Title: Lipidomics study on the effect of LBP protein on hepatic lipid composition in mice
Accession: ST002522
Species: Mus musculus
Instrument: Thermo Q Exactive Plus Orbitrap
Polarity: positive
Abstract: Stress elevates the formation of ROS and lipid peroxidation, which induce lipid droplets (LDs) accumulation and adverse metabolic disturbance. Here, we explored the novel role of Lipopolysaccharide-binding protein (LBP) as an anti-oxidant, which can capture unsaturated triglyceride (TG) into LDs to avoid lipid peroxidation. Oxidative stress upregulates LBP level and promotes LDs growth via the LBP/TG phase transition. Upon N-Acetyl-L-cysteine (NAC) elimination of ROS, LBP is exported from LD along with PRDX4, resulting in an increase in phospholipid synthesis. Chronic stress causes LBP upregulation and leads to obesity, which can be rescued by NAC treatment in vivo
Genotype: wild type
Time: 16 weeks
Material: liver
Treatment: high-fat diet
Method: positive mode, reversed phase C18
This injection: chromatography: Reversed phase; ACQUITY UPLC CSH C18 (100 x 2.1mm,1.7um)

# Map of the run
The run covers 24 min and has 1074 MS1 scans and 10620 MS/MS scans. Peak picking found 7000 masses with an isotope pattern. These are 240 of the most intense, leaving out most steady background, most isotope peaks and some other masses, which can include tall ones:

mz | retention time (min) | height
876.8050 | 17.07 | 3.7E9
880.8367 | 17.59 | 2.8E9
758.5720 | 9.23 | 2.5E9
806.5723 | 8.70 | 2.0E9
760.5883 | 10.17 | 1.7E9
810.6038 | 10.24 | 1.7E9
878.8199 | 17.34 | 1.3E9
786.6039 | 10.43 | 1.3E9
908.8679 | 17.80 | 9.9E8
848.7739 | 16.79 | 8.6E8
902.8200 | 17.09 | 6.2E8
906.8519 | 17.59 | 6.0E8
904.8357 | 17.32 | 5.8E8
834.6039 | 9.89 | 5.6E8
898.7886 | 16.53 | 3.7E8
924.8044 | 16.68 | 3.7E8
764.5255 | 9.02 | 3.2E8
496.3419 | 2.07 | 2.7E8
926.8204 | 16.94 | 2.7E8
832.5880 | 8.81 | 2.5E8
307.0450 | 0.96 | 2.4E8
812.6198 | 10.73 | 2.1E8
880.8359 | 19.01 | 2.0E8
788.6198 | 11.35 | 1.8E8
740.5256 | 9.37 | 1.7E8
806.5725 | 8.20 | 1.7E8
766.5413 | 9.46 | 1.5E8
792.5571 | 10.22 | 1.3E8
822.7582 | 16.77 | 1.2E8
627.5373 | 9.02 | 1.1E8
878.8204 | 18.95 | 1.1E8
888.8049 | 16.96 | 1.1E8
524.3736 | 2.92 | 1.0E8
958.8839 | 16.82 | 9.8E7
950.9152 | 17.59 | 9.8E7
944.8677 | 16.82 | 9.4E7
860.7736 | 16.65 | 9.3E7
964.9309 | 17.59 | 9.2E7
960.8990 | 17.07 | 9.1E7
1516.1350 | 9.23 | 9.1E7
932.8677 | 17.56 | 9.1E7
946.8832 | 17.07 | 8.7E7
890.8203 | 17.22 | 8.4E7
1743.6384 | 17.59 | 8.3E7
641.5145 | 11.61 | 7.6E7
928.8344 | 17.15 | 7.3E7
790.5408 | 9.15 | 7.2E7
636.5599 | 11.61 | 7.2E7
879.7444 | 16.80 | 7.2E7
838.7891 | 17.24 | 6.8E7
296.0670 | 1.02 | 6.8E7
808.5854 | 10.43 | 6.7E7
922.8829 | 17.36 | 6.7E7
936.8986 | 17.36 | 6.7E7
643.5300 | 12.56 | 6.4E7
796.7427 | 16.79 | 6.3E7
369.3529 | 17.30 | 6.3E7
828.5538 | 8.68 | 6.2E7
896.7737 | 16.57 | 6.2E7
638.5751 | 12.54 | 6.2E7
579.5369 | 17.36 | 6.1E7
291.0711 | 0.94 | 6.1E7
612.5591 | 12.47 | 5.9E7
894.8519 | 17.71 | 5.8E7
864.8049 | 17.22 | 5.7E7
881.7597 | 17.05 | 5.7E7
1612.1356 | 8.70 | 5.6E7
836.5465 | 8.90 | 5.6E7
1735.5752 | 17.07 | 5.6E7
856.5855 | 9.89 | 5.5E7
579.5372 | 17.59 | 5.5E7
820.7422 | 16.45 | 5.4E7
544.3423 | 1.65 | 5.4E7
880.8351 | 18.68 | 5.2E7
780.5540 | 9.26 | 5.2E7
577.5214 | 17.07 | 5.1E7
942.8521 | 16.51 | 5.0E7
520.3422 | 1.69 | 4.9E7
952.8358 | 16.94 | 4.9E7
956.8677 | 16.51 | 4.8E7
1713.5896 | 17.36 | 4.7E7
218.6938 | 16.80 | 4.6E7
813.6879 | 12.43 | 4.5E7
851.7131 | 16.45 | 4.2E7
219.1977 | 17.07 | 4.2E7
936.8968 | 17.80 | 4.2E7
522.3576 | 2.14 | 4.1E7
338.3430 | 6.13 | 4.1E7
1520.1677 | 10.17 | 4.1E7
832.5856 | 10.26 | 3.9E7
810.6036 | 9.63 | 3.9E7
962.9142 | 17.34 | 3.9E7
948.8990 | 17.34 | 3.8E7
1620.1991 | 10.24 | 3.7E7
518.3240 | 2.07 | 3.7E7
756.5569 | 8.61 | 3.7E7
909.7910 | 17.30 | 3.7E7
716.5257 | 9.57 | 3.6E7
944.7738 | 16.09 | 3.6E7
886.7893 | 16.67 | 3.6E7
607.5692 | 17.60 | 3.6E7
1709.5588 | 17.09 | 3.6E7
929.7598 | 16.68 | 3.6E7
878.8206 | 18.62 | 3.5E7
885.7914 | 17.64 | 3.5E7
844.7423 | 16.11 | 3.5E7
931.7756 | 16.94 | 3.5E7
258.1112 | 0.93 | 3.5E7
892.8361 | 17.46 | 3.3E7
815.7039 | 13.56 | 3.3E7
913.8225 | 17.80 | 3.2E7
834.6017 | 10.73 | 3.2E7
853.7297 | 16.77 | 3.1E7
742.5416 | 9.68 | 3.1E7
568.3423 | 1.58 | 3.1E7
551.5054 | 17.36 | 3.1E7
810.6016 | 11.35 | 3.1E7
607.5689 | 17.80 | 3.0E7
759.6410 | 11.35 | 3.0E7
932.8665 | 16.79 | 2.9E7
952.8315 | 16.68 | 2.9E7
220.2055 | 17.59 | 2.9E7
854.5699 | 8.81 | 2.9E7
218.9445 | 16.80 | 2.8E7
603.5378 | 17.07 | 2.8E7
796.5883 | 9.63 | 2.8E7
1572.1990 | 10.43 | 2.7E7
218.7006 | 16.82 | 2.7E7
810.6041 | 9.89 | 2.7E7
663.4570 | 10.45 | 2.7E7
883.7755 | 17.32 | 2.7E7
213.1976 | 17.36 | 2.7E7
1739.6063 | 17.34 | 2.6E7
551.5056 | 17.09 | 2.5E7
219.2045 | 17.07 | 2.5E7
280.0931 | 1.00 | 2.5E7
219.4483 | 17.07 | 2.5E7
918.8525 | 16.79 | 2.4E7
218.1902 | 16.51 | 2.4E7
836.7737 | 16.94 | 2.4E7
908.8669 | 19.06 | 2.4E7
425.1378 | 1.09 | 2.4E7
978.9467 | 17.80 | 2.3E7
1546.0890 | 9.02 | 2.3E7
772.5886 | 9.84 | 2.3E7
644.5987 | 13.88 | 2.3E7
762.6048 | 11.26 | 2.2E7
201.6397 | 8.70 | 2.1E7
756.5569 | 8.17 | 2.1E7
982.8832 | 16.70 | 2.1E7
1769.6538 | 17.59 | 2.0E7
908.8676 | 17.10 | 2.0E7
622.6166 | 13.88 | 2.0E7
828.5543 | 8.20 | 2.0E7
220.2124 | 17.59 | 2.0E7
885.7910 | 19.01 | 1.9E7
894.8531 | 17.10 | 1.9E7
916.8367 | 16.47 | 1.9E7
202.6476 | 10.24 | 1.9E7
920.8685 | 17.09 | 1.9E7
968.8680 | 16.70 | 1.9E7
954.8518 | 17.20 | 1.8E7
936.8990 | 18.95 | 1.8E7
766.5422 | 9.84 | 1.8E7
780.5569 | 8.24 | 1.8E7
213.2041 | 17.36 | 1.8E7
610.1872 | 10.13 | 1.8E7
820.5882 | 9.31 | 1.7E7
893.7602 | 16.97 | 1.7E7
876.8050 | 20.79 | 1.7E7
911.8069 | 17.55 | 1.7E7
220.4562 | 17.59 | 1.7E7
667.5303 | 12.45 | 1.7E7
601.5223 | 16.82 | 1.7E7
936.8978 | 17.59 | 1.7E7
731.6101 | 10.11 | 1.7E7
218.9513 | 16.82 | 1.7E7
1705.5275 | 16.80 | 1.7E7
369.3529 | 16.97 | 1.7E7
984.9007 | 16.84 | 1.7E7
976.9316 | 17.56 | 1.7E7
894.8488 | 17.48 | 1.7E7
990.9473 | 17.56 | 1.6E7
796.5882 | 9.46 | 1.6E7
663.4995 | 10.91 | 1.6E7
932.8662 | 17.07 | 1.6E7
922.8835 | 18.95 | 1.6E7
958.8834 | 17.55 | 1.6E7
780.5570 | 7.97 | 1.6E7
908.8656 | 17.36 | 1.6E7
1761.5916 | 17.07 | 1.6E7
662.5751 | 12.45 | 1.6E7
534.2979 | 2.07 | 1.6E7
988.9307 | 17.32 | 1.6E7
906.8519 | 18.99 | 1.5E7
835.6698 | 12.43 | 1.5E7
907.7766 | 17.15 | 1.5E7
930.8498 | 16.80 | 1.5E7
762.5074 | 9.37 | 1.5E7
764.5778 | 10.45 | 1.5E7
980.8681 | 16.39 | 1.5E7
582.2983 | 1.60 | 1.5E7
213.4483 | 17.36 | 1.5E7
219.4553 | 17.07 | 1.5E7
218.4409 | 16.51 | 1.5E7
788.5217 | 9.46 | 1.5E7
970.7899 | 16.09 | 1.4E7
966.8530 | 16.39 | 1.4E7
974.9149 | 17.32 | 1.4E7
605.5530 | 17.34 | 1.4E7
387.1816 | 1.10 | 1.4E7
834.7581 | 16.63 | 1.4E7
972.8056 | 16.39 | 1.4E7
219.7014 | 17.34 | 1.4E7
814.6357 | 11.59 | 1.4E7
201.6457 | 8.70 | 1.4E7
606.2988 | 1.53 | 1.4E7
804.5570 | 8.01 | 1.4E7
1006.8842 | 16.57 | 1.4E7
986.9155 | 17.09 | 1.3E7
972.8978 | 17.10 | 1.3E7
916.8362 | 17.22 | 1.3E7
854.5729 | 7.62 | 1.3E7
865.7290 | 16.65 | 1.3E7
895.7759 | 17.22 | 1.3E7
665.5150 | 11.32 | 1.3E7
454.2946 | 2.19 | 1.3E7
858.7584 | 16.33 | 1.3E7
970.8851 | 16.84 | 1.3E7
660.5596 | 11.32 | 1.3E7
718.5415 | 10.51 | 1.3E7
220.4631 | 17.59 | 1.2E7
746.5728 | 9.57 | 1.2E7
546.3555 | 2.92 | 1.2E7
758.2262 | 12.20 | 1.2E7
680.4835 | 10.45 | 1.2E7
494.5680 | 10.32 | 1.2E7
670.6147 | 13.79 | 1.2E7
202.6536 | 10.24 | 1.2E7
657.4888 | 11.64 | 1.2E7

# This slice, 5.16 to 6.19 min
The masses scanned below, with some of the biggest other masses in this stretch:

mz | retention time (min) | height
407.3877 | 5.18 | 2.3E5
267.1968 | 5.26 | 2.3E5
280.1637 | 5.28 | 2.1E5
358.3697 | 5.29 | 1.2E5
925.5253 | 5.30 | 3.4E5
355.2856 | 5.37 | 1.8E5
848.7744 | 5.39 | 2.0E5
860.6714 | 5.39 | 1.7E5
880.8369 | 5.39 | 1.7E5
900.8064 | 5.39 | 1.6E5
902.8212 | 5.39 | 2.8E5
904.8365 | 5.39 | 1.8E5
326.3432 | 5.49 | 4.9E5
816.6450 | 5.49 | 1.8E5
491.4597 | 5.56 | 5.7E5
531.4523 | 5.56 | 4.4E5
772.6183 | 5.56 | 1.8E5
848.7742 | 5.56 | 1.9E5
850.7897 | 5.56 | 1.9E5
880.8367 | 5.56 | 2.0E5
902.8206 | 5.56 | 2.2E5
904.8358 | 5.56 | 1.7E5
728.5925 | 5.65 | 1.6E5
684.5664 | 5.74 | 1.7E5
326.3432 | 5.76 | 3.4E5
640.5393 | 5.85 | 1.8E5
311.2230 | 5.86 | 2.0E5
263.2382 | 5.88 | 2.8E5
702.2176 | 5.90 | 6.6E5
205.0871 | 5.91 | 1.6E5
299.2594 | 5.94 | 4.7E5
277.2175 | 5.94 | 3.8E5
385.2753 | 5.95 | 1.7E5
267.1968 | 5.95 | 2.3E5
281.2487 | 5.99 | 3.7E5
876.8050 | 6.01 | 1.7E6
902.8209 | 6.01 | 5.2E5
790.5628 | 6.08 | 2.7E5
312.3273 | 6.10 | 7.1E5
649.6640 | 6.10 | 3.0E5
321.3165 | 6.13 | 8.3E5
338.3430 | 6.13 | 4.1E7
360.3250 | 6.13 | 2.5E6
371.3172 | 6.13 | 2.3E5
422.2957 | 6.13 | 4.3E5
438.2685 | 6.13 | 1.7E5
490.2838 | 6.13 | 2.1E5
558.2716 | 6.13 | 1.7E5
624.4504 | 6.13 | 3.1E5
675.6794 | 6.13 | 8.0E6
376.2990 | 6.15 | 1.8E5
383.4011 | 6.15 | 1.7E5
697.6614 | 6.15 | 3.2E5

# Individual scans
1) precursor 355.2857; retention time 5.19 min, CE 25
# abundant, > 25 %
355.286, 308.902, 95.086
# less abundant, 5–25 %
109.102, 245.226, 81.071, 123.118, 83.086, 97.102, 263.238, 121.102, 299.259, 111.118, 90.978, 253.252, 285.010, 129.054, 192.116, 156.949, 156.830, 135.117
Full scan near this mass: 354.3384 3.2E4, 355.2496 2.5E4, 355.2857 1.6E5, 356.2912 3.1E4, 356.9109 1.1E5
Ion formula C21H39O4+; adduct and structure open. Estimated probability 0.99.
Peaks: 355.286 C21H39O4+ (precursor); 192.116 C12H16O2+•; 123.118 C9H15+; 121.102 C9H13+; 111.118 C8H15+; 109.102 C8H13+; 97.102 C7H13+; 95.086 C7H11+; 83.086 C6H11+; 81.071 C6H9+

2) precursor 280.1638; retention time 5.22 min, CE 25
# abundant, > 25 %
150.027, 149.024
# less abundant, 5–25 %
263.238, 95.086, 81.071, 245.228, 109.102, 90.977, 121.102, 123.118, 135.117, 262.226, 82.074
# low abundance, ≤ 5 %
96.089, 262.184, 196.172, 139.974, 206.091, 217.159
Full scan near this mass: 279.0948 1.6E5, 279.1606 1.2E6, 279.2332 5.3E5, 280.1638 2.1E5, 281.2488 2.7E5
Ion formula C16H23O4+; adduct and structure open. What was isolated is the M+1 isotope of that ion. The spectrum may be mixed.

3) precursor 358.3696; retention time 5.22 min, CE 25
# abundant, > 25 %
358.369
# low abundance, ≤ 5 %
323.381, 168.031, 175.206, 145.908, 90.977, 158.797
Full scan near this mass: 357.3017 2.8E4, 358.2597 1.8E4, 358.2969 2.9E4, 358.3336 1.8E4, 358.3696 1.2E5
Best ion formula, uncertain: C22H48NO2+.

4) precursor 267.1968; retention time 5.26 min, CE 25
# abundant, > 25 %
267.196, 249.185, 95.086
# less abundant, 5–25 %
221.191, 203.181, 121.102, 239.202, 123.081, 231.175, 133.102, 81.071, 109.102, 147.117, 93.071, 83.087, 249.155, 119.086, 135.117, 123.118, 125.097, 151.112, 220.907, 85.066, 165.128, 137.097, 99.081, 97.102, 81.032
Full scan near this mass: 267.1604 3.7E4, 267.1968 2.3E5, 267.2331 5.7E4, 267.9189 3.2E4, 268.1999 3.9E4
Ion formula C16H27O3+; adduct and structure open. Estimated probability 1.00.
Peaks: 267.196 C16H27O3+ (precursor); 239.202 C15H27O2+; 221.191 C15H25O+; 203.181 C15H23+; 165.128 C11H17O+; 151.112 C10H15O+; 147.117 C11H15+; 137.097 C9H13O+; 135.117 C10H15+; 133.102 C10H13+; 125.097 C8H13O+; 123.118 C9H15+; 123.081 C8H11O+; 121.102 C9H13+; 119.086 C9H11+; 109.102 C8H13+; 99.081 C6H11O+; 97.102 C7H13+; 95.086 C7H11+; 93.071 C7H9+; 85.066 C5H9O+; 83.087 C6H11+; 81.071 C6H9+

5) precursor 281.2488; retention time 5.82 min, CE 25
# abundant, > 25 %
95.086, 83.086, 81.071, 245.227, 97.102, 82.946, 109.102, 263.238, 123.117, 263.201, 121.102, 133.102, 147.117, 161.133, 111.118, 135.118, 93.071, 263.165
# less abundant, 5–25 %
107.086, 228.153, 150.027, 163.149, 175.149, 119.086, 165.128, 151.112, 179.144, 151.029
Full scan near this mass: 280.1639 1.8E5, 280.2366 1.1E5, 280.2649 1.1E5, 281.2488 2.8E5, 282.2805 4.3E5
Ion formula C18H33O2+; adduct and structure open. Estimated probability 1.00.
Peaks: 163.149 C12H19+; 151.112 C10H15O+; 147.117 C11H15+; 135.118 C10H15+; 133.102 C10H13+; 123.117 C9H15+; 121.102 C9H13+; 119.086 C9H11+; 111.118 C8H15+; 109.102 C8H13+; 107.086 C8H11+; 97.102 C7H13+; 95.086 C7H11+; 93.071 C7H9+; 83.086 C6H11+; 81.071 C6H9+

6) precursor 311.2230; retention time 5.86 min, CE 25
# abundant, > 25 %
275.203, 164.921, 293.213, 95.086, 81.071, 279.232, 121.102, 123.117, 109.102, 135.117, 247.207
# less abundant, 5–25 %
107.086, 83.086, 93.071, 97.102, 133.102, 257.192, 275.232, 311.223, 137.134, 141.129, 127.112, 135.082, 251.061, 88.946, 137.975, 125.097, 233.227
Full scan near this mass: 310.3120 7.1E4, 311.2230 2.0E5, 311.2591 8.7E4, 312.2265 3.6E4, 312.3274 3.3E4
Ion formula C18H31O4+; adduct and structure open. Estimated probability 1.00.
Peaks: 311.223 C18H31O4+ (precursor); 293.213 C18H29O3+; 275.203 C18H27O2+; 257.192 C18H25O+; 247.207 C17H27O+; 141.129 C9H17O+; 137.134 C10H17+; 135.117 C10H15+; 135.082 C9H11O+; 133.102 C10H13+; 127.112 C8H15O+; 125.097 C8H13O+; 123.117 C9H15+; 121.102 C9H13+; 109.102 C8H13+; 107.086 C8H11+; 97.102 C7H13+; 95.086 C7H11+; 93.071 C7H9+; 83.086 C6H11+; 81.071 C6H9+

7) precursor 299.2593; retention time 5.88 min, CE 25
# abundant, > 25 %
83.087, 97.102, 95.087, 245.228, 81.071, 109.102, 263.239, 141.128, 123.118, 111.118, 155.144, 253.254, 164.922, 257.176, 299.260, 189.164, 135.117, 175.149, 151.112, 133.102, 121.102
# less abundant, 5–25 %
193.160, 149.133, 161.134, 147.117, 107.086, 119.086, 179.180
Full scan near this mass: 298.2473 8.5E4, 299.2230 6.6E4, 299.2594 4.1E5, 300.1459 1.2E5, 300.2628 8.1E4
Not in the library, but it fragments like FA 18:2 offset by +18.0106 = +H2O. Ion formula C18H35O3+. Likely change: water added: a hydrated form, or a less dehydrated ion of the same compound. The formula is firmer than the structure.
Peaks: 299.260 C18H35O3+ (precursor); 263.239 C18H31O+; 245.228 C18H29+; 161.134 C12H17+; 155.144 C10H19O+; 151.112 C10H15O+; 149.133 C11H17+; 147.117 C11H15+; 141.128 C9H17O+; 135.117 C10H15+; 133.102 C10H13+; 123.118 C9H15+; 121.102 C9H13+; 119.086 C9H11+; 111.118 C8H15+; 109.102 C8H13+; 107.086 C8H11+; 97.102 C7H13+; 95.087 C7H11+; 83.087 C6H11+; 81.071 C6H9+

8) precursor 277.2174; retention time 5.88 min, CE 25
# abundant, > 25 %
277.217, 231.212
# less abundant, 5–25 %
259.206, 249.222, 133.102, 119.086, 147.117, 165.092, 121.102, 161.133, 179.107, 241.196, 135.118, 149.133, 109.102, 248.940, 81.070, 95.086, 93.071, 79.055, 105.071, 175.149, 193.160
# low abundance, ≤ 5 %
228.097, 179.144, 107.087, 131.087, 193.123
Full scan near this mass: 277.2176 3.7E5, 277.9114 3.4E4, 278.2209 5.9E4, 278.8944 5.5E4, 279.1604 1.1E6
Ion formula C18H29O2+; adduct and structure open. Estimated probability 1.00.
Peaks: 277.217 C18H29O2+ (precursor); 249.222 C17H29O+; 241.196 C18H25+; 231.212 C17H27+; 193.160 C13H21O+; 179.144 C12H19O+; 179.107 C11H15O2+; 175.149 C13H19+; 165.092 C10H13O2+; 161.133 C12H17+; 149.133 C11H17+; 147.117 C11H15+; 135.118 C10H15+; 133.102 C10H13+; 131.087 C10H11+; 121.102 C9H13+; 119.086 C9H11+; 109.102 C8H13+; 107.087 C8H11+; 105.071 C8H9+; 95.086 C7H11+; 93.071 C7H9+; 81.070 C6H9+; 79.055 C6H7+

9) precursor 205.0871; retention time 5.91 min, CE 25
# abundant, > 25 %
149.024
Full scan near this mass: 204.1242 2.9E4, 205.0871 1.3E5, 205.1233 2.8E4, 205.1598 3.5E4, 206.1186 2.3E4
Ion formula C12H13O3+; adduct and structure open. Estimated probability 0.98.
Peaks: 149.024 C8H5O3+
Structure candidates for C12H14O4 [M+H-H2O]+, most likely first: 29% Diethyl phthalate, CCOC(=O)c1ccccc1C(=O)OCC; 4% Monobutyl phthalate, CCCCOC(=O)c1ccccc1C(=O)O; 67% none of these

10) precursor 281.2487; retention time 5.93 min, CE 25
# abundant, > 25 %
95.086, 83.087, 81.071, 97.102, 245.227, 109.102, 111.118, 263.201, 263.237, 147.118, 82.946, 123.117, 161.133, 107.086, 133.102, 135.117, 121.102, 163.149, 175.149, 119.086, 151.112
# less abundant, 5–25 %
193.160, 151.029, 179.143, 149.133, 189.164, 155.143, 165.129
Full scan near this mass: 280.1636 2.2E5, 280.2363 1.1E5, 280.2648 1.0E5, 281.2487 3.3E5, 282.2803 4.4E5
Ion formula C18H33O2+; adduct and structure open. Estimated probability 1.00. Likely class: Fatty Acyls.
Peaks: 193.160 C13H21O+; 165.129 C11H17O+; 163.149 C12H19+; 151.112 C10H15O+; 149.133 C11H17+; 147.118 C11H15+; 135.117 C10H15+; 133.102 C10H13+; 123.117 C9H15+; 121.102 C9H13+; 119.086 C9H11+; 111.118 C8H15+; 109.102 C8H13+; 107.086 C8H11+; 97.102 C7H13+; 95.086 C7H11+; 83.087 C6H11+; 81.071 C6H9+

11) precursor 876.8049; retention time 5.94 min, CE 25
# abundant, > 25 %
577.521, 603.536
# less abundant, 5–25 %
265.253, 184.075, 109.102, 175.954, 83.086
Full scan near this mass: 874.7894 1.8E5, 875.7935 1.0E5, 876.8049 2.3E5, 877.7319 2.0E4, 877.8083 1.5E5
[M+NH4]+ of TG 52:2, C55H102O6 (rule-based lipid annotation).
Peaks: 109.102 C8H13+; 83.086 C6H11+

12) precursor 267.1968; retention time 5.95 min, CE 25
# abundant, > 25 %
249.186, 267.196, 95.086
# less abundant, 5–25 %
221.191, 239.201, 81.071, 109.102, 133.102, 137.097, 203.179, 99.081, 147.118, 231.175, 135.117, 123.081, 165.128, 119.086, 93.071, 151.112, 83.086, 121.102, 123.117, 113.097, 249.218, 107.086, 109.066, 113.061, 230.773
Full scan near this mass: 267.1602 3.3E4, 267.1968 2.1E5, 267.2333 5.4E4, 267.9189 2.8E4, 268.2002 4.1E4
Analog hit: FA 18:2;O | [M+H]+ | delta -30.0470 | -C2H6. Formula C16H26O3, [M+H]+. The formula is firmer than the structure.
Peaks: 267.196 C16H27O3+ (precursor); 249.186 C16H25O2+; 221.191 C15H25O+; 165.128 C11H17O+; 147.118 C11H15+; 137.097 C9H13O+; 135.117 C10H15+; 133.102 C10H13+; 123.117 C9H15+; 123.081 C8H11O+; 121.102 C9H13+; 119.086 C9H11+; 109.102 C8H13+; 109.066 C7H9O+; 107.086 C8H11+; 99.081 C6H11O+; 95.086 C7H11+; 93.071 C7H9+; 83.086 C6H11+; 81.071 C6H9+

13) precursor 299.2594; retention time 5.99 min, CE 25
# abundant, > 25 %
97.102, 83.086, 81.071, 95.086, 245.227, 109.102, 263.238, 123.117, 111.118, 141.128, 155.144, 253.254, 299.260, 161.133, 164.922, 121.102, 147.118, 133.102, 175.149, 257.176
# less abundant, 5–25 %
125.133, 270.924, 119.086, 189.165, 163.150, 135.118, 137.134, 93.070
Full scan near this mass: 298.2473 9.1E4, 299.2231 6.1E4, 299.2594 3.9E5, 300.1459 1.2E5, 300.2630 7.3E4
Ion formula C18H35O3+; adduct and structure open. Estimated probability 1.00.
Peaks: 299.260 C18H35O3+ (precursor); 253.254 C17H33O+; 245.227 C18H29+; 163.150 C12H19+; 161.133 C12H17+; 155.144 C10H19O+; 147.118 C11H15+; 141.128 C9H17O+; 137.134 C10H17+; 135.118 C10H15+; 133.102 C10H13+; 125.133 C9H17+; 123.117 C9H15+; 121.102 C9H13+; 119.086 C9H11+; 111.118 C8H15+; 109.102 C8H13+; 97.102 C7H13+; 95.086 C7H11+; 93.070 C7H9+; 83.086 C6H11+; 81.071 C6H9+

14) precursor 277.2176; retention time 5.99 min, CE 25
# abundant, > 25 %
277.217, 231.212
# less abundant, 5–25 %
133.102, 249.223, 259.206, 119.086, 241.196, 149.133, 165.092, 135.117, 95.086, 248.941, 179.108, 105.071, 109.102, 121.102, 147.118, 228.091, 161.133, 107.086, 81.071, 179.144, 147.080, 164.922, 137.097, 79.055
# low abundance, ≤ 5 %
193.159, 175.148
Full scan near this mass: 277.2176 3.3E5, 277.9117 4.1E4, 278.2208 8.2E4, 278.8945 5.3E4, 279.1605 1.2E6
Ion formula C18H29O2+; adduct and structure open. Estimated probability 1.00.
Peaks: 277.217 C18H29O2+ (precursor); 249.223 C17H29O+; 241.196 C18H25+; 231.212 C17H27+; 179.108 C11H15O2+; 165.092 C10H13O2+; 161.133 C12H17+; 149.133 C11H17+; 147.118 C11H15+; 137.097 C9H13O+; 135.117 C10H15+; 133.102 C10H13+; 121.102 C9H13+; 119.086 C9H11+; 109.102 C8H13+; 107.086 C8H11+; 105.071 C8H9+; 95.086 C7H11+; 81.071 C6H9+; 79.055 C6H7+

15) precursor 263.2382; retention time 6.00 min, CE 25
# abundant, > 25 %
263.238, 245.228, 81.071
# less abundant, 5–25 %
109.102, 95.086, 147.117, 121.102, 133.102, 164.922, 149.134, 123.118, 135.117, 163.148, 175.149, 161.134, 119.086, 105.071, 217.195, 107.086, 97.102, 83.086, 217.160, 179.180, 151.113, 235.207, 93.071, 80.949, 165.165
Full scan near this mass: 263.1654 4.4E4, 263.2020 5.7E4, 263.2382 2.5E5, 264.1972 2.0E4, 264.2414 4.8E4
Ion formula C18H31O+; adduct and structure open. Estimated probability 1.00. Likely class: Fatty Acyls.
Peaks: 263.238 C18H31O+ (precursor); 245.228 C18H29+; 235.207 C16H27O+; 179.180 C13H23+; 175.149 C13H19+; 165.165 C12H21+; 161.134 C12H17+; 151.113 C10H15O+; 149.134 C11H17+; 147.117 C11H15+; 135.117 C10H15+; 133.102 C10H13+; 123.118 C9H15+; 121.102 C9H13+; 119.086 C9H11+; 109.102 C8H13+; 107.086 C8H11+; 105.071 C8H9+; 97.102 C7H13+; 95.086 C7H11+; 93.071 C7H9+; 83.086 C6H11+; 81.071 C6H9+

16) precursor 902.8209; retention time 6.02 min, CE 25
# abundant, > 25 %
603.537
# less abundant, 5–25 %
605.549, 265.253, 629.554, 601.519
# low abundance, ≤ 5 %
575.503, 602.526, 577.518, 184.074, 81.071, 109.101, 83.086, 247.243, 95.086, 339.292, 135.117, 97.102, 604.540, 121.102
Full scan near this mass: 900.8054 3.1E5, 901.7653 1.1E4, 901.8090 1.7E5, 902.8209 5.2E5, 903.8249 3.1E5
Level 3: TG 54:3 | C57H104O6 | [M+NH4]+.
Peaks: 629.554 C41H73O4+

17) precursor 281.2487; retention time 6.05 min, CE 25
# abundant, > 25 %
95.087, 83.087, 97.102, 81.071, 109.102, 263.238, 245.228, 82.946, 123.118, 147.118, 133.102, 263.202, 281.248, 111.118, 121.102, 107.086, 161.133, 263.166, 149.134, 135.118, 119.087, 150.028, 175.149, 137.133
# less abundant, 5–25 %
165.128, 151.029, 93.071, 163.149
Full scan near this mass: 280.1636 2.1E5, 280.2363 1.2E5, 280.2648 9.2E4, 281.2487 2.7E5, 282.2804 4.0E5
Ion formula C18H33O2+; adduct and structure open. Estimated probability 1.00. Likely class: Fatty Acyls.
Peaks: 281.248 C18H33O2+ (precursor); 245.228 C18H29+; 165.128 C11H17O+; 163.149 C12H19+; 149.134 C11H17+; 147.118 C11H15+; 137.133 C10H17+; 135.118 C10H15+; 133.102 C10H13+; 123.118 C9H15+; 121.102 C9H13+; 119.087 C9H11+; 111.118 C8H15+; 109.102 C8H13+; 107.086 C8H11+; 97.102 C7H13+; 95.087 C7H11+; 93.071 C7H9+; 83.087 C6H11+; 81.071 C6H9+

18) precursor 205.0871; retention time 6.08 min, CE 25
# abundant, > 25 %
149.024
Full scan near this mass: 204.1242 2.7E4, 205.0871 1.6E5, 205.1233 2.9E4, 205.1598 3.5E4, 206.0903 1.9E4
Ion formula C12H13O3+; adduct and structure open. Estimated probability 1.00. Likely class: Benzene and substituted derivatives.
Peaks: 149.024 C8H5O3+

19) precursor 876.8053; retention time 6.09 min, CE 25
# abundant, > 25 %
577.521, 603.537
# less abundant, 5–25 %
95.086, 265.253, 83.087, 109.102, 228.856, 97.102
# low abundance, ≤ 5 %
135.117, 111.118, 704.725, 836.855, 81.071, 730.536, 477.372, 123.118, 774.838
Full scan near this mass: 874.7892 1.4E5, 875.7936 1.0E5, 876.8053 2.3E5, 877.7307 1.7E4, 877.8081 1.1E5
Lipid: TG 52:2 (C55H102O6, [M+NH4]+).
Peaks: 603.537 C39H71O4+; 111.118 C8H15+; 109.102 C8H13+; 97.102 C7H13+; 95.086 C7H11+; 83.087 C6H11+; 81.071 C6H9+

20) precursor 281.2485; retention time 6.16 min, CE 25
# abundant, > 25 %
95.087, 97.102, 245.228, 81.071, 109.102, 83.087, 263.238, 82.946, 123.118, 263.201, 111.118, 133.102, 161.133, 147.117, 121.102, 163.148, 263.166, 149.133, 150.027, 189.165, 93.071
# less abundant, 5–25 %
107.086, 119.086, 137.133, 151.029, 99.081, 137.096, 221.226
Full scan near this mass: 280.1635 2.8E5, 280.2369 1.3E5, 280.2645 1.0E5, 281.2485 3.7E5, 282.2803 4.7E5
Ion formula C18H33O2+; adduct and structure open. Estimated probability 1.00. Likely class: Fatty Acyls.
Peaks: 245.228 C18H29+; 149.133 C11H17+; 147.117 C11H15+; 137.133 C10H17+; 137.096 C9H13O+; 133.102 C10H13+; 123.118 C9H15+; 121.102 C9H13+; 119.086 C9H11+; 111.118 C8H15+; 109.102 C8H13+; 107.086 C8H11+; 99.081 C6H11O+; 97.102 C7H13+; 95.087 C7H11+; 93.071 C7H9+; 83.087 C6H11+; 81.071 C6H9+

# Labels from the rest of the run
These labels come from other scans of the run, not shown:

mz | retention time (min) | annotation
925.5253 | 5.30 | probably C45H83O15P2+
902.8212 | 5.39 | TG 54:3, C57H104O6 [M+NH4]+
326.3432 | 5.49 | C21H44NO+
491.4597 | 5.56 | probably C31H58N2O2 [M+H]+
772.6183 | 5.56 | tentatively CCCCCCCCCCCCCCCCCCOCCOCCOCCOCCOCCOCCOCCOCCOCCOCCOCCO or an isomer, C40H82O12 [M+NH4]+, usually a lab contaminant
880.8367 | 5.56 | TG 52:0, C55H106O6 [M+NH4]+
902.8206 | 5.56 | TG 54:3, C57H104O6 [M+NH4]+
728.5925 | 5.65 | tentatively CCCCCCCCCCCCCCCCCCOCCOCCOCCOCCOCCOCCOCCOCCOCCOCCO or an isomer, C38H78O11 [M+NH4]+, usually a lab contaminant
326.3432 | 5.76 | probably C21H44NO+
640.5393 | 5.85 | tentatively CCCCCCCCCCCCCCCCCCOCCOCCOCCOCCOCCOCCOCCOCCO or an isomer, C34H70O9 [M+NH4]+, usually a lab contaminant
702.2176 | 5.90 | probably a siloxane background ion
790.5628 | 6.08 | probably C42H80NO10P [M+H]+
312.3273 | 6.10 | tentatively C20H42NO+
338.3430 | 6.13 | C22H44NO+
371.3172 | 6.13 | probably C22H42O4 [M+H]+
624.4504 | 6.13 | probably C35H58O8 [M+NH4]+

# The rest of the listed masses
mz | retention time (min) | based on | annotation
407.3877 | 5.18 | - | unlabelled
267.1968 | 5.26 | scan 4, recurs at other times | C16H27O3+ (perhaps background, or a peak's tail)
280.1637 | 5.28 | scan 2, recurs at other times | perhaps an isotope peak of C16H23O4+ (perhaps background, or a peak's tail)
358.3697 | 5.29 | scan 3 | tentatively C22H48NO2+
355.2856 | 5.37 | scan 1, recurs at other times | C21H39O4+ (perhaps background, or a peak's tail)
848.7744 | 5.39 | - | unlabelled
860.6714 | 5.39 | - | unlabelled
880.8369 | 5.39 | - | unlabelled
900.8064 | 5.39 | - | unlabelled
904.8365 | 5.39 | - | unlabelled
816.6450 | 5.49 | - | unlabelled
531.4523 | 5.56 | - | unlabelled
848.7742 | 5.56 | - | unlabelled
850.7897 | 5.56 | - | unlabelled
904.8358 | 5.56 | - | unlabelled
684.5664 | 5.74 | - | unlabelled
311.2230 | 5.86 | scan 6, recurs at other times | C18H31O4+ (perhaps background, or a peak's tail)
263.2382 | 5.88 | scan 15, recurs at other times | C18H31O+ (perhaps background, or a peak's tail)
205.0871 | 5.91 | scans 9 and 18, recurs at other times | C12H13O3+ (perhaps background, or a peak's tail)
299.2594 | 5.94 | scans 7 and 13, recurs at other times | C18H35O3+ (perhaps background, or a peak's tail)
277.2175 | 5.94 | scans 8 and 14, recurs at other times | C18H29O2+ (perhaps background, or a peak's tail)
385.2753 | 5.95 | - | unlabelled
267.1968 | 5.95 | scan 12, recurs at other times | probably C16H26O3 [M+H]+ (perhaps background, or a peak's tail)
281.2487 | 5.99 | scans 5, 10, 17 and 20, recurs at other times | C18H33O2+ (perhaps background, or a peak's tail)
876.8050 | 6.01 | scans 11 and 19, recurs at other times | TG 52:2, C55H102O6 [M+NH4]+ (perhaps background, or a peak's tail)
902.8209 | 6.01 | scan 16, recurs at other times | TG 54:3, C57H104O6 [M+NH4]+ (perhaps background, or a peak's tail)
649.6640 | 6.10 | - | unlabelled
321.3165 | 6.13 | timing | probably [M+H-NH3]+ of the molecule that gives 338.3430 (C22H43NO)
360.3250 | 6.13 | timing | probably [M+Na]+ of the molecule that gives 338.3430 (C22H43NO)
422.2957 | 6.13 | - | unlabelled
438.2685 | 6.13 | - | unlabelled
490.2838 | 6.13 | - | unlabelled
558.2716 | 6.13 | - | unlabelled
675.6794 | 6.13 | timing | probably [2M+H]+ of the molecule that gives 338.3430 (C22H43NO)
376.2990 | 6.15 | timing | probably [M+K]+ of the molecule that gives 338.3430 (C22H43NO)
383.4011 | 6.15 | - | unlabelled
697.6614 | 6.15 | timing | probably [2M+Na]+ of the molecule that gives 338.3430 (C22H43NO)

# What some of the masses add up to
- At 6.13 min, 6 masses probably come from one molecule, C22H43NO: 338.3430 [M+H]+, 360.3250 [M+Na]+, 376.2990 [M+K]+, 675.6794 [2M+H]+, 697.6614 [2M+Na]+ and 321.3165 [M+H-NH3]+.